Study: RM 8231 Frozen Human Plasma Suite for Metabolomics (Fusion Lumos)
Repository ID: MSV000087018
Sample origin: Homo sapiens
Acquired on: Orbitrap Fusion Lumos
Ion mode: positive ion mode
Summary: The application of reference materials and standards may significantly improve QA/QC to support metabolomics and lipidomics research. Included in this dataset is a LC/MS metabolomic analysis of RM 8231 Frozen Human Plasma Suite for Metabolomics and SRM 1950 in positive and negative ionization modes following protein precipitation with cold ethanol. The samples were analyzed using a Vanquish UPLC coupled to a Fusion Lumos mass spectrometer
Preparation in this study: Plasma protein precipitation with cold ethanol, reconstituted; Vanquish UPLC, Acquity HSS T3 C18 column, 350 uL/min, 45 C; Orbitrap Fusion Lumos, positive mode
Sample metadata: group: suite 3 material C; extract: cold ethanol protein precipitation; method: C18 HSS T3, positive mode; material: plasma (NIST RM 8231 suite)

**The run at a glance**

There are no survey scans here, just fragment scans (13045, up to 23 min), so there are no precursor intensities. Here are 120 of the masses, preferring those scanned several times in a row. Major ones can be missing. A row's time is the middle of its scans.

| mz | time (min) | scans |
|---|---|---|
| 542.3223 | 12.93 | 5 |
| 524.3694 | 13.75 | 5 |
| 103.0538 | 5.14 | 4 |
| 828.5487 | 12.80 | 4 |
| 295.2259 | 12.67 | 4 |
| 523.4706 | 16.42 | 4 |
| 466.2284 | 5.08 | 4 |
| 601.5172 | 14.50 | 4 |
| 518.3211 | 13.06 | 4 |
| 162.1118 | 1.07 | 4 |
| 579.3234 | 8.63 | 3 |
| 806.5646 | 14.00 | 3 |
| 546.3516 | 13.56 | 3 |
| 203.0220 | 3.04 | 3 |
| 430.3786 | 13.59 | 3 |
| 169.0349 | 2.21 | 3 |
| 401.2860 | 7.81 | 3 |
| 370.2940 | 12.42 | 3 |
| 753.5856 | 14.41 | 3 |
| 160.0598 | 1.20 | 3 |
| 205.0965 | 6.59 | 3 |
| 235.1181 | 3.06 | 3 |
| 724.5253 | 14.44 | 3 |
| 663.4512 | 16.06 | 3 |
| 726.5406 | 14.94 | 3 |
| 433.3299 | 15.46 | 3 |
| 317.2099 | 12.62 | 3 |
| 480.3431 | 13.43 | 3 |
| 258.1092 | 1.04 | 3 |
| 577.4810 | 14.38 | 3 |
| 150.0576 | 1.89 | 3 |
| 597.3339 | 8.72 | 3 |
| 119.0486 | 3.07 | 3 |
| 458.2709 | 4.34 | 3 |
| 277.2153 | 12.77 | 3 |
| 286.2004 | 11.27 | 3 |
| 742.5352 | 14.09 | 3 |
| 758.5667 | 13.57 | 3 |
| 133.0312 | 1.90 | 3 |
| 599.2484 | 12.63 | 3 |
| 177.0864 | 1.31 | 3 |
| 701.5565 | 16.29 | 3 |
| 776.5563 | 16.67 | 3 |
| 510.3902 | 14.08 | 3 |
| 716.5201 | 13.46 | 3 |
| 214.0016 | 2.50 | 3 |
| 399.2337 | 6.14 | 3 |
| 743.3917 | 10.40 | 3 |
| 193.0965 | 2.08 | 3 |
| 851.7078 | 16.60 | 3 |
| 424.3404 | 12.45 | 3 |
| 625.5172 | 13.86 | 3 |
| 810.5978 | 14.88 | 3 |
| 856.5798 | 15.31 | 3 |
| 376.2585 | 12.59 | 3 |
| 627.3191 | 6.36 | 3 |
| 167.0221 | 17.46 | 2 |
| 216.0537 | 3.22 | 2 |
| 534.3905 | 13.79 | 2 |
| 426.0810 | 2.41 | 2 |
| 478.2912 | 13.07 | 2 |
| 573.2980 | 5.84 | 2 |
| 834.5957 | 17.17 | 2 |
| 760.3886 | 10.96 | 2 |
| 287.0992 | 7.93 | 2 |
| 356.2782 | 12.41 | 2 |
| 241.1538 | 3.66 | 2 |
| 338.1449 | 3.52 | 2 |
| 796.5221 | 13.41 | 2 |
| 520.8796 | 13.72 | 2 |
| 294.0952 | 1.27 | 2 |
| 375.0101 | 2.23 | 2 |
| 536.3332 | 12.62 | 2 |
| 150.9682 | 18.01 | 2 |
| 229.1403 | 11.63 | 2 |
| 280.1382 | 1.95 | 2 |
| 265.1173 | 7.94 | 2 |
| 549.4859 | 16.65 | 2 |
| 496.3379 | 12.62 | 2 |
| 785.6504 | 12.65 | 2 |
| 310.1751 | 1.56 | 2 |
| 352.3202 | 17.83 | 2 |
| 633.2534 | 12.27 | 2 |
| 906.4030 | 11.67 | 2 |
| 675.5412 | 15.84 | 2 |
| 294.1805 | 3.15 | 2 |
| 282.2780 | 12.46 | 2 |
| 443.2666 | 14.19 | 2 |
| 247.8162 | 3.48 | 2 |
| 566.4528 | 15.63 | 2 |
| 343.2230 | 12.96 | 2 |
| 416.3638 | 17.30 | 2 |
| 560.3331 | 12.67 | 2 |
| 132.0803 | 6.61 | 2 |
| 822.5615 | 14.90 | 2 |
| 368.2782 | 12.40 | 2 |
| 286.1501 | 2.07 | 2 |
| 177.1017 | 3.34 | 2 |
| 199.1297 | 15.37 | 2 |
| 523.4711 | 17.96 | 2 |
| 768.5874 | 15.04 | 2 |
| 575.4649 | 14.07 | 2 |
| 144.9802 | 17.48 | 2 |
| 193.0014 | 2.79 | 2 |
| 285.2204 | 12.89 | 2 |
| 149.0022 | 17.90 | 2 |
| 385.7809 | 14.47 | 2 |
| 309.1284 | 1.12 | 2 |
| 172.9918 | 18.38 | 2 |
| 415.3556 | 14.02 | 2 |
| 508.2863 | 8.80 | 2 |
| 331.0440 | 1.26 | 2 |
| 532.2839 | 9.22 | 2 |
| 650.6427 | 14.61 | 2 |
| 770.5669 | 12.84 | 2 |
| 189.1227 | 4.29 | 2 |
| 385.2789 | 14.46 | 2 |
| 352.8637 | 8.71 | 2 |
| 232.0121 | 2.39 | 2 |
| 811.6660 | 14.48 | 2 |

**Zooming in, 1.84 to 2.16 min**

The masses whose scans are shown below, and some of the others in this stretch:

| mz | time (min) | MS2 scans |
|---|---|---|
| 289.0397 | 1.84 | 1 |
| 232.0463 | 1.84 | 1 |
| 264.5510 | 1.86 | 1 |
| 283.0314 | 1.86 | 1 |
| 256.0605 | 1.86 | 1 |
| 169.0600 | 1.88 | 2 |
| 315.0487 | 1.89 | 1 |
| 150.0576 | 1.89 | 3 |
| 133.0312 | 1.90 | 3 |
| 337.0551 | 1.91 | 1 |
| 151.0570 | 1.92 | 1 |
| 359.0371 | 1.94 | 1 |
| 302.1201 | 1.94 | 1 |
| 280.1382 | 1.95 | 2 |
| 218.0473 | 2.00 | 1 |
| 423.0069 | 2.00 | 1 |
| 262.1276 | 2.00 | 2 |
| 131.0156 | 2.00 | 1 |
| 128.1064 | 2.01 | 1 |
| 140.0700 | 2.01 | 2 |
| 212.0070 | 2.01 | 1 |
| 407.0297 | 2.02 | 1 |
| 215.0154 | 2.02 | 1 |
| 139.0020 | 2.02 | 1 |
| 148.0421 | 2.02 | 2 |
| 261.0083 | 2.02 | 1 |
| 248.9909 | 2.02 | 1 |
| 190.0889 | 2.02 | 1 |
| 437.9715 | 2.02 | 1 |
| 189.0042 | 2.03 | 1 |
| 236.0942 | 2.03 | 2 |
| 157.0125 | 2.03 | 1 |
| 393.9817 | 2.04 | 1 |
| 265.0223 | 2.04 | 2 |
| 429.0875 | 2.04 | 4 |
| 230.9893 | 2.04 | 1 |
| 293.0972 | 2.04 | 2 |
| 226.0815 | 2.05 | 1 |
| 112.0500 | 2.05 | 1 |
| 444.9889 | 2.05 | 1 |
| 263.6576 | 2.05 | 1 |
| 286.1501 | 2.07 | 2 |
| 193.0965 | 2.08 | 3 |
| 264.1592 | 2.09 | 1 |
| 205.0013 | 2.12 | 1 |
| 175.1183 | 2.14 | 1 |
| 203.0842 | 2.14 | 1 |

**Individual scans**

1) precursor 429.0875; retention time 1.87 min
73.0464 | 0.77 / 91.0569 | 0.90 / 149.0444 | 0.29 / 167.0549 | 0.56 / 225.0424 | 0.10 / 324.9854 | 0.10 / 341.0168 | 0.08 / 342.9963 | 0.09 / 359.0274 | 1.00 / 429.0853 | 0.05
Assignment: Likely siloxane background ion.

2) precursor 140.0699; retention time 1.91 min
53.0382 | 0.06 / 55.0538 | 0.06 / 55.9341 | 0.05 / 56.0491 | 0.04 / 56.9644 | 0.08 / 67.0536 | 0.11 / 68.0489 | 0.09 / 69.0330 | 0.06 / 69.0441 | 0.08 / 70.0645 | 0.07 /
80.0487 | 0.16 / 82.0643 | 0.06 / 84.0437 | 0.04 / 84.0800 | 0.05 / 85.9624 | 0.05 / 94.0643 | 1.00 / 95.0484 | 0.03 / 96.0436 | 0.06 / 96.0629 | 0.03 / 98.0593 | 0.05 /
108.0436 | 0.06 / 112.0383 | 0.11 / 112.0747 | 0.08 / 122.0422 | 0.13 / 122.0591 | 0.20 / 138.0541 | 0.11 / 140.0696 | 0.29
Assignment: Composition C7H10NO2+; not identified further.
Fragment ions: 140.0696: C7H10NO2+ (precursor); 122.0591: C7H8NO+ loss of H2O; 112.0747: C6H10NO+ loss of CO; 112.0383: C5H6NO2+ loss of C2H4; 108.0436: C6H6NO+ loss of CH4O; 98.0593: C5H8NO+ loss of C2H2O; 96.0436: C5H6NO+ loss of C2H4O; 94.0643: C6H8N+ loss of CH2O2; 84.0800: C5H10N+ loss of C2O2; 82.0643: C5H8N+ loss of C2H2O2; 80.0487: C5H6N+ loss of C2H4O2; 70.0645: C4H8N+ loss of C3H2O2; 69.0330: C4H5O+ loss of C3H5NO; 68.0489: C4H6N+ loss of C3H4O2; 67.0536: C5H7+ loss of C2H3NO2; 55.0538: C4H7+ loss of C3H3NO2; 53.0382: C4H5+ loss of C3H5NO2

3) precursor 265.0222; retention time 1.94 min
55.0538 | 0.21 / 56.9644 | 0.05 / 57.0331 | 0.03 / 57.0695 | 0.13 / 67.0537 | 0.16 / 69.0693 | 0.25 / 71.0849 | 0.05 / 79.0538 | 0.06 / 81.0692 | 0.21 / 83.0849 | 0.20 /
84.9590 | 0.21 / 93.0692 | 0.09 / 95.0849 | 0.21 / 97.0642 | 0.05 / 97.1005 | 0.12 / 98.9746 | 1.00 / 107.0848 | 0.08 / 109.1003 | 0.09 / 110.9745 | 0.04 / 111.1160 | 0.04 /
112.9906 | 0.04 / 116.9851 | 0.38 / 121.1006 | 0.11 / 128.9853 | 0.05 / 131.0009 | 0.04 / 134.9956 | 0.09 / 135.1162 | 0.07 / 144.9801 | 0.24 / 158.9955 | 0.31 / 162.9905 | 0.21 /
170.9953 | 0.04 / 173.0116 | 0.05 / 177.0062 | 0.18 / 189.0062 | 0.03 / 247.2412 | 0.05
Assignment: Reads as calcium adduct ion (CaC7H13O8+). A better scan would help confirm this.

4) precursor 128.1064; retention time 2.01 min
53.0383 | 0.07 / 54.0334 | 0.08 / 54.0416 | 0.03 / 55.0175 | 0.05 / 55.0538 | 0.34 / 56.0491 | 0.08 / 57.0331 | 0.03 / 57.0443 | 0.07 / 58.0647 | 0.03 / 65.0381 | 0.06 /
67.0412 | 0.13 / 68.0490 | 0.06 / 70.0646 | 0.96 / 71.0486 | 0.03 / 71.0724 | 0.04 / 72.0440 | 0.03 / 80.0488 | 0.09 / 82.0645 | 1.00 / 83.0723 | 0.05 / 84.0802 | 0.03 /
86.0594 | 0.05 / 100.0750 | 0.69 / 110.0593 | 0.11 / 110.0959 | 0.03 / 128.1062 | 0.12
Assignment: Composition C7H14NO+; not identified further.
Fragment ions: 128.1062: C7H14NO+ (precursor); 100.0750: C5H10NO+ loss of C2H4; 86.0594: C4H8NO+ loss of C3H6; 82.0645: C5H8N+ loss of C2H6O; 80.0488: C5H6N+; 70.0646: C4H8N+ loss of C3H6O; 68.0490: C4H6N+ loss of C3H8O; 65.0381: C5H5+; 56.0491: C3H6N+ loss of C4H8O; 55.0538: C4H7+ loss of C3H7NO; 55.0175: C3H3O+ loss of C4H11N; 54.0334: C3H4N+ loss of C4H10O; 53.0383: C4H5+ loss of C3H9NO

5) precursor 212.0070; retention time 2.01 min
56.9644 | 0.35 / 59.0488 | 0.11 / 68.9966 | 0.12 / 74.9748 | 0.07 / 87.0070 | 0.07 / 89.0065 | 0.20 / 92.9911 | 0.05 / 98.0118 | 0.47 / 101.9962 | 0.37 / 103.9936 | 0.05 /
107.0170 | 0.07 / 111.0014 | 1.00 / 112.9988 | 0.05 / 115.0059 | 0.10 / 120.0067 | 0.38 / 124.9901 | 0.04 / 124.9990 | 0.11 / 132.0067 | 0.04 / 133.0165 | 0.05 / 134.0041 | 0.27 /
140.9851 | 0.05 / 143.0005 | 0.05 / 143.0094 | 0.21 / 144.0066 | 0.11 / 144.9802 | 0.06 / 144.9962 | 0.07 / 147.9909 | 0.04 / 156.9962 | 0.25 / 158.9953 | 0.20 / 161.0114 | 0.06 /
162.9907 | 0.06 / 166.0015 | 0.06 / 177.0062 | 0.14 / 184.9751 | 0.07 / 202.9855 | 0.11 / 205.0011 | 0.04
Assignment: No confident formula. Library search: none.

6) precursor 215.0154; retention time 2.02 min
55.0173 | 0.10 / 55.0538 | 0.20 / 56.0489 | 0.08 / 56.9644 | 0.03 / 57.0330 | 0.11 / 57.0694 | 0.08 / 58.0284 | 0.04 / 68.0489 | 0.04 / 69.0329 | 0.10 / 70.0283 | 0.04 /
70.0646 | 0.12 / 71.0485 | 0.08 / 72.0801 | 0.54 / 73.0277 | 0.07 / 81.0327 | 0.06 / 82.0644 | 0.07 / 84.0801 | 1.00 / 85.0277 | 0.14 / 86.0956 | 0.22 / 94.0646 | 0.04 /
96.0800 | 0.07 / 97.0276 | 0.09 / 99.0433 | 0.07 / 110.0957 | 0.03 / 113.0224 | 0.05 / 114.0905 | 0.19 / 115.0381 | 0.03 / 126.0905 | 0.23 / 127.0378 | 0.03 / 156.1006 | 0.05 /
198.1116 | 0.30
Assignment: Low-mass fragments fit 113.0224 C5H5O3+, 85.0277 C4H5O2+, 73.0277 C3H5O2+, 57.0330 C3H5O+, 55.0173 C3H3O+. No confident formula. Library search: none.

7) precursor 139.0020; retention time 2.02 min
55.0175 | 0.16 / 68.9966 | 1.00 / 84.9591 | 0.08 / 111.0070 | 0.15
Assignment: Composition C6H3O4+; not identified further.
Fragment ions: 111.0070: C5H3O3+ loss of CO; 68.9966: C3HO2+ loss of C3H2O2; 55.0175: C3H3O+ loss of C3O3
Candidates for C6H4O5 [M+H-H2O]+, with the chance of each: 4-hydroxy-6-oxopyran-3-carboxylic acid, O=C(O)c1coc(=O)cc1O: 0.11; 4-hydroxy-6-oxopyran-2-carboxylic acid, O=C(O)c1cc(O)cc(=O)o1: 0.10; 2-hydroxy-6-oxopyran-4-carboxylic acid, O=C(O)c1cc(O)oc(=O)c1: 0.08; not listed: 0.71

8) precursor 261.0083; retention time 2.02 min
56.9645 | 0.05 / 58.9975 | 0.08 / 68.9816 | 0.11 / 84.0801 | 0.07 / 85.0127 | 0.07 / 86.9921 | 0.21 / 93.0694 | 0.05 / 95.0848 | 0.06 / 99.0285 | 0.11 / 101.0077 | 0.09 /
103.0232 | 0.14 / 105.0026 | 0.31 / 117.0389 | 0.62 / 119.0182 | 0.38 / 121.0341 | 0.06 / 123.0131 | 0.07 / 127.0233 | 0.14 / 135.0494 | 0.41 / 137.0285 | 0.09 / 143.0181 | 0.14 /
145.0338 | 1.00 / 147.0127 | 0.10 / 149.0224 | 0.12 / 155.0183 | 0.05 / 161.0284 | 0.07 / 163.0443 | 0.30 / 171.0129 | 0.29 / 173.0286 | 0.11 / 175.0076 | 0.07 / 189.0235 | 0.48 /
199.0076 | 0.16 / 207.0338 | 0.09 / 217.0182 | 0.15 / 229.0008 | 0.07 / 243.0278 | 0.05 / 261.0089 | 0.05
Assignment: Neutral losses: CO2 to 217.0182. No confident formula. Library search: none.

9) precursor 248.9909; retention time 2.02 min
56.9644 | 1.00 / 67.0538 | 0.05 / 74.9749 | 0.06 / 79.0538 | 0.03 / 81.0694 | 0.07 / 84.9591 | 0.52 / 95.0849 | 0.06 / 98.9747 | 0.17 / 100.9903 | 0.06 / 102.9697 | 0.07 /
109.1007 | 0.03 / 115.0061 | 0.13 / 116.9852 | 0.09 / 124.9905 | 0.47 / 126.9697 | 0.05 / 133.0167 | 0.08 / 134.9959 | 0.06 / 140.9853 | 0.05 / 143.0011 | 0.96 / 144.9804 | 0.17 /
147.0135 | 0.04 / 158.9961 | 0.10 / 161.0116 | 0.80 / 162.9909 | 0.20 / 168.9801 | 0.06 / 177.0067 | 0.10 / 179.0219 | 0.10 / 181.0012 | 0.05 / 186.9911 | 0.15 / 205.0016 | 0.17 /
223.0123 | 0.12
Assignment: Reads as calcium adduct ion (CaC6H9O8+).

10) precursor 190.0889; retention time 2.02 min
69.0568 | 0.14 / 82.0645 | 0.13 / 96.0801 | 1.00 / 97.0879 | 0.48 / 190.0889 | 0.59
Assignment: Composition C8H16NO2S+; not identified further. May be an in-source fragment.
Fragment ions: 190.0889: C8H16NO2S+ (precursor); 96.0801: C6H10N+ loss of C2H6O2S; 82.0645: C5H8N+ loss of C3H8O2S

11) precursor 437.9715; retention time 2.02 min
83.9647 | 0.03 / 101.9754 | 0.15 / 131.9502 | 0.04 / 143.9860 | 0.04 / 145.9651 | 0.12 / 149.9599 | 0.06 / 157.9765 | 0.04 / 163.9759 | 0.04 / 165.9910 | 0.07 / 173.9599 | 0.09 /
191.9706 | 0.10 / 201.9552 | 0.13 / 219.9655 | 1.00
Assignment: Likely inorganic or metal-containing ion.

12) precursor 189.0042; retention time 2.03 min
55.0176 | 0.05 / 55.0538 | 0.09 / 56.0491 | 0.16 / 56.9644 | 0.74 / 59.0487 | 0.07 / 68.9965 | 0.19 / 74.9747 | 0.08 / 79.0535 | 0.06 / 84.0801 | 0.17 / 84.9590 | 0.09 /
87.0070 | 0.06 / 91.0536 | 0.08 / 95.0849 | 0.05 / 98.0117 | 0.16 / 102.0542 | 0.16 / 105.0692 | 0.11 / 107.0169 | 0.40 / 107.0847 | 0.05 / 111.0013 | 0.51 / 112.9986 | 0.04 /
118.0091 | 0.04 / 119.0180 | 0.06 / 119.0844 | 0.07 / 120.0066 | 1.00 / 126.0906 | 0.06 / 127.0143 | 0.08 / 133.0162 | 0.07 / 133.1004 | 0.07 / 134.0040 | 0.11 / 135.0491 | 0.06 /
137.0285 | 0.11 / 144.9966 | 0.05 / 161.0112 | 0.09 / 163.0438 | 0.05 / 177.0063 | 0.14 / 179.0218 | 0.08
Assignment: Low-mass fragments fit 87.0070 C3H3O3+, 56.0491 C3H6N+, 55.0176 C3H3O+. No confident formula. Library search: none.

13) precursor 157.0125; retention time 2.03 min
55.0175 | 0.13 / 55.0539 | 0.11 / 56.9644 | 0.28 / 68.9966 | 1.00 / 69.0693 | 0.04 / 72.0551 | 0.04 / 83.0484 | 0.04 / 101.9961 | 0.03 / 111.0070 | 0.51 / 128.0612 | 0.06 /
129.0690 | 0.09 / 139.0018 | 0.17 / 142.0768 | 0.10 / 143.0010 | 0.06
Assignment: Ion C6H5O5+, likely [M+H]+ of C6H4O5; structure open.
Fragment ions: 111.0070: C5H3O3+ loss of CH2O2; 68.9966: C3HO2+ loss of C3H4O3; 55.0175: C3H3O+ loss of C3H2O4
Candidates for C6H4O5 [M+H]+, with the chance of each: 4-hydroxy-6-oxopyran-2-carboxylic acid, O=C(O)c1cc(O)cc(=O)o1: 0.10; 2-hydroxy-6-oxopyran-4-carboxylic acid, O=C(O)c1cc(O)oc(=O)c1: 0.07; 4-hydroxy-6-oxopyran-3-carboxylic acid, O=C(O)c1coc(=O)cc1O: 0.04; not listed: 0.79

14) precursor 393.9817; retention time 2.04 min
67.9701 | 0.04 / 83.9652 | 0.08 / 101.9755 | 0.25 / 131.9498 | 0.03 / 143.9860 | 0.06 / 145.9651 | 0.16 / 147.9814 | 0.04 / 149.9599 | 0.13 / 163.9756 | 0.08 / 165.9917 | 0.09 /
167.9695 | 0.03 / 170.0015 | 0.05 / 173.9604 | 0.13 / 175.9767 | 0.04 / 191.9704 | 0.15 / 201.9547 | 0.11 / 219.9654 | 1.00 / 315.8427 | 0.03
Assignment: Likely inorganic or metal-containing ion.

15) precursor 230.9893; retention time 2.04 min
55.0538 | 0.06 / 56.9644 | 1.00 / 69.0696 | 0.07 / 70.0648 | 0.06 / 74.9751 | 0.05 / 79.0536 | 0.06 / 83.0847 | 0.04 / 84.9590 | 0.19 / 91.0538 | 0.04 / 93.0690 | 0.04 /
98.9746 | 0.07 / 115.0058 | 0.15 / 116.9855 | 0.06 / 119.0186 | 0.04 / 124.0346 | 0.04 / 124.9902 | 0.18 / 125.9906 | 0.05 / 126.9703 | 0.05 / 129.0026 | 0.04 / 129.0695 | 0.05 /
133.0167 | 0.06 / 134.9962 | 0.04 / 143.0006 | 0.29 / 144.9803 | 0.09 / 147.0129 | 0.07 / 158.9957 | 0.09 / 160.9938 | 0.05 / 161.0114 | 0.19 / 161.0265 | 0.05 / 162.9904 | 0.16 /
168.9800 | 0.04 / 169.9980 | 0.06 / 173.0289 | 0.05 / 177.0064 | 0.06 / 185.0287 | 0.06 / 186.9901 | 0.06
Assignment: No confident formula. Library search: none.

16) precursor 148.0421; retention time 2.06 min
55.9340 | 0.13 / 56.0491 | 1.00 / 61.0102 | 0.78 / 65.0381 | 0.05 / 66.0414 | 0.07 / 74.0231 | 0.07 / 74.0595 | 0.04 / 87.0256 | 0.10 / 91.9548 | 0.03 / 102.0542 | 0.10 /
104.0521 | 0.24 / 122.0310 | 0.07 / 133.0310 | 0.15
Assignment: Composition C5H10NO2S+; not identified further.
Fragment ions: 104.0521: C4H10NS+ loss of CO2; 102.0542: C4H8NO2+ loss of CH2S; 87.0256: C4H7S+ loss of CH3NO2; 74.0595: C3H8NO+ loss of C2H2OS; 74.0231: C2H4NO2+ loss of C3H6S; 65.0381: C5H5+; 61.0102: C2H5S+ loss of C3H5NO2; 56.0491: C3H6N+ loss of C2H4O2S
Candidates for C5H11NO3S [M+H-H2O]+, with the chance of each: Methionine sulfoxide, C[S+]([O-])CCC(N)C(=O)O: 0.11; [(1S)-1-carboxy-3-methylsulfanylpropyl]-oxidoazanium, CSCCC([NH2+][O-])C(=O)O: 0.06; 2-amino-4-methylsulfanylbutaneperoxoic acid, CSCCC(N)C(=O)OO: 0.06; not listed: 0.77

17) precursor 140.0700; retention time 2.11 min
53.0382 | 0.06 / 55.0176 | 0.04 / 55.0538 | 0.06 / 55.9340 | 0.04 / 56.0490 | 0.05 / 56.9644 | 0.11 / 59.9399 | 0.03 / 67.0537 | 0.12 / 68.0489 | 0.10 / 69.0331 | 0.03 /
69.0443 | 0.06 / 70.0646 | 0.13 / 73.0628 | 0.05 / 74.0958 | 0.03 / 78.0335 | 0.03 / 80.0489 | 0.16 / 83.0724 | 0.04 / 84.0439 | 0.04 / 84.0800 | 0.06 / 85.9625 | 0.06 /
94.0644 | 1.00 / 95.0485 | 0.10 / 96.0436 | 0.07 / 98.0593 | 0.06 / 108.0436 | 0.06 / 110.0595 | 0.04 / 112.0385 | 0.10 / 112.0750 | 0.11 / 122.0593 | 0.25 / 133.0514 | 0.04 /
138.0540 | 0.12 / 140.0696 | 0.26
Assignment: Composition C7H10NO2+; not identified further.
Fragment ions: 140.0696: C7H10NO2+ (precursor); 122.0593: C7H8NO+ loss of H2O; 112.0750: C6H10NO+ loss of CO; 112.0385: C5H6NO2+ loss of C2H4; 110.0595: C6H8NO+ loss of CH2O; 108.0436: C6H6NO+ loss of CH4O; 98.0593: C5H8NO+ loss of C2H2O; 96.0436: C5H6NO+ loss of C2H4O; 95.0485: C6H7O+ loss of CH3NO; 94.0644: C6H8N+ loss of CH2O2; 84.0800: C5H10N+ loss of C2O2; 80.0489: C5H6N+ loss of C2H4O2; 70.0646: C4H8N+ loss of C3H2O2; 68.0489: C4H6N+ loss of C3H4O2; 67.0537: C5H7+ loss of C2H3NO2; 56.0490: C3H6N+ loss of C4H4O2; 55.0538: C4H7+ loss of C3H3NO2; 55.0176: C3H3O+ loss of C4H7NO; 53.0382: C4H5+ loss of C3H5NO2
Candidates, with the chance of each: deferiprone, Cc1c(O)c(=O)ccn1C as [M+H]+: 0.07; 5-(hydroxymethyl)-1-methylpyrrole-2-carbaldehyde, Cn1c(C=O)ccc1CO as [M+H]+: 0.06; 1,4-dimethylpyridin-1-ium-2,3-diol, Cc1cc[n+](C)c(O)c1O as [M+H]+: 0.03; not listed: 0.84

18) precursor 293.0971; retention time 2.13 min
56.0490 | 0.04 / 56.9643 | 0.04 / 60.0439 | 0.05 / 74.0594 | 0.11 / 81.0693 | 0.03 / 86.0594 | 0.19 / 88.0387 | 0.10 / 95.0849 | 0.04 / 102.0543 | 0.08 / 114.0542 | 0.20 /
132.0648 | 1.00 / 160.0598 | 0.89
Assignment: [M+H]+ of EDTA (C10H16N2O8); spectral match. C(C(=O)O)N(CCN(CC(=O)O)CC(=O)O)CC(=O)O.
Fragment ions: 160.0598: C6H10NO4+ loss of C4H7NO4; 132.0648: C5H10NO3+ loss of C5H7NO5; 114.0542: C5H8NO2+ loss of C5H9NO6; 102.0543: C4H8NO2+ loss of C6H9NO6; 88.0387: C3H6NO2+; 86.0594: C4H8NO+; 74.0594: C3H8NO+; 60.0439: C2H6NO+; 56.0490: C3H6N+

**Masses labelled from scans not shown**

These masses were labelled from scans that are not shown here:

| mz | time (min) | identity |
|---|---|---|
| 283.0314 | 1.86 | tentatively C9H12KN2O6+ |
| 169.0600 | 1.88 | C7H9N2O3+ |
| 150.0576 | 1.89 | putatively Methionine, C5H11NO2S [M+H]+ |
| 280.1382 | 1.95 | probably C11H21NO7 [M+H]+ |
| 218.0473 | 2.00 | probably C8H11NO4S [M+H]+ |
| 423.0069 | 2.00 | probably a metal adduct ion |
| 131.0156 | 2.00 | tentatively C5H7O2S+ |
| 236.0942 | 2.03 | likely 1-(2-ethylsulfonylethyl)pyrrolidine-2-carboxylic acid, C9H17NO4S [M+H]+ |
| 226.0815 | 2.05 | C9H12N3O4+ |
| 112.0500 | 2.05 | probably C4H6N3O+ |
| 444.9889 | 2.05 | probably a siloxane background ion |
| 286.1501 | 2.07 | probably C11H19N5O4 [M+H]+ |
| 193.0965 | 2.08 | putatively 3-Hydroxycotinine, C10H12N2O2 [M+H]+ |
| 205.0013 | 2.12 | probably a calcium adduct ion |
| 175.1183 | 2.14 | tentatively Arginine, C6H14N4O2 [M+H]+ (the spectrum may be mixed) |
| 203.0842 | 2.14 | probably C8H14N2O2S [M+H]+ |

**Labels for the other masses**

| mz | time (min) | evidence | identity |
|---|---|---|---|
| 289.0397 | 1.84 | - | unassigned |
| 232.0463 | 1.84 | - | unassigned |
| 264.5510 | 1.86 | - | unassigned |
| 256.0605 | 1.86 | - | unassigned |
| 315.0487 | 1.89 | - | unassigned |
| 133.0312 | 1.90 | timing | probably [M+H-NH3]+ of the molecule that gives 150.0576 (putatively Methionine) |
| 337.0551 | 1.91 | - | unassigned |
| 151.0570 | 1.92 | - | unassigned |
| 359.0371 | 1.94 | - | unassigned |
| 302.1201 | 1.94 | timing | probably [M+Na]+ of the molecule that gives 280.1382 (C11H21NO7) |
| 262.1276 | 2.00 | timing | probably [M+H-H2O]+ of the molecule that gives 280.1382 (C11H21NO7) |
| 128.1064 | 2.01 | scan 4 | C7H14NO+ |
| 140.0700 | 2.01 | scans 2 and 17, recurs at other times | C7H10NO2+ (perhaps background, or a peak's tail) |
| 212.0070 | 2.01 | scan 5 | unassigned |
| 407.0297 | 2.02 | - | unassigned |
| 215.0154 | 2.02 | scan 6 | unassigned |
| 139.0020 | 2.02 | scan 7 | C6H3O4+ |
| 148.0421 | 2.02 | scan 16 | C5H10NO2S+ |
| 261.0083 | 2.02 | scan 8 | unassigned |
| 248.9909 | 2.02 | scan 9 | probably a calcium adduct ion |
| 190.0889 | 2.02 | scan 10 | C8H16NO2S+ |
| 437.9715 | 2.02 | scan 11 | probably an inorganic or metal-containing ion |
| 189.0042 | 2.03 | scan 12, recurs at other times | unassigned (perhaps background, or a peak's tail) |
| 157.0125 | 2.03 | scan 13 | probably C6H4O5 [M+H]+ |
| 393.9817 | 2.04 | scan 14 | probably an inorganic or metal-containing ion |
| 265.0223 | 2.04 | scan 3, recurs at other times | probably a calcium adduct ion (perhaps background, or a peak's tail) |
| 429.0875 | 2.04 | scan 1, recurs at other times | probably a siloxane background ion (perhaps background, or a peak's tail) |
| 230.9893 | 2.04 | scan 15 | unassigned |
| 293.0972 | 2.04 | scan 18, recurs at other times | putatively EDTA, C10H16N2O8 [M+H]+, usually a lab contaminant (perhaps background, or a peak's tail) |
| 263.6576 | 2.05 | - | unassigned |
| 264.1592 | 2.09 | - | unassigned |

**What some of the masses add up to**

- At 1.89 min, 2 masses probably come from one molecule, putatively Methionine (C5H11NO2S): 150.0576 [M+H]+ and 133.0312 [M+H-NH3]+.
- At 1.95 min, 3 masses probably come from one molecule, C11H21NO7: 280.1382 [M+H]+, 302.1201 [M+Na]+ and 262.1276 [M+H-H2O]+.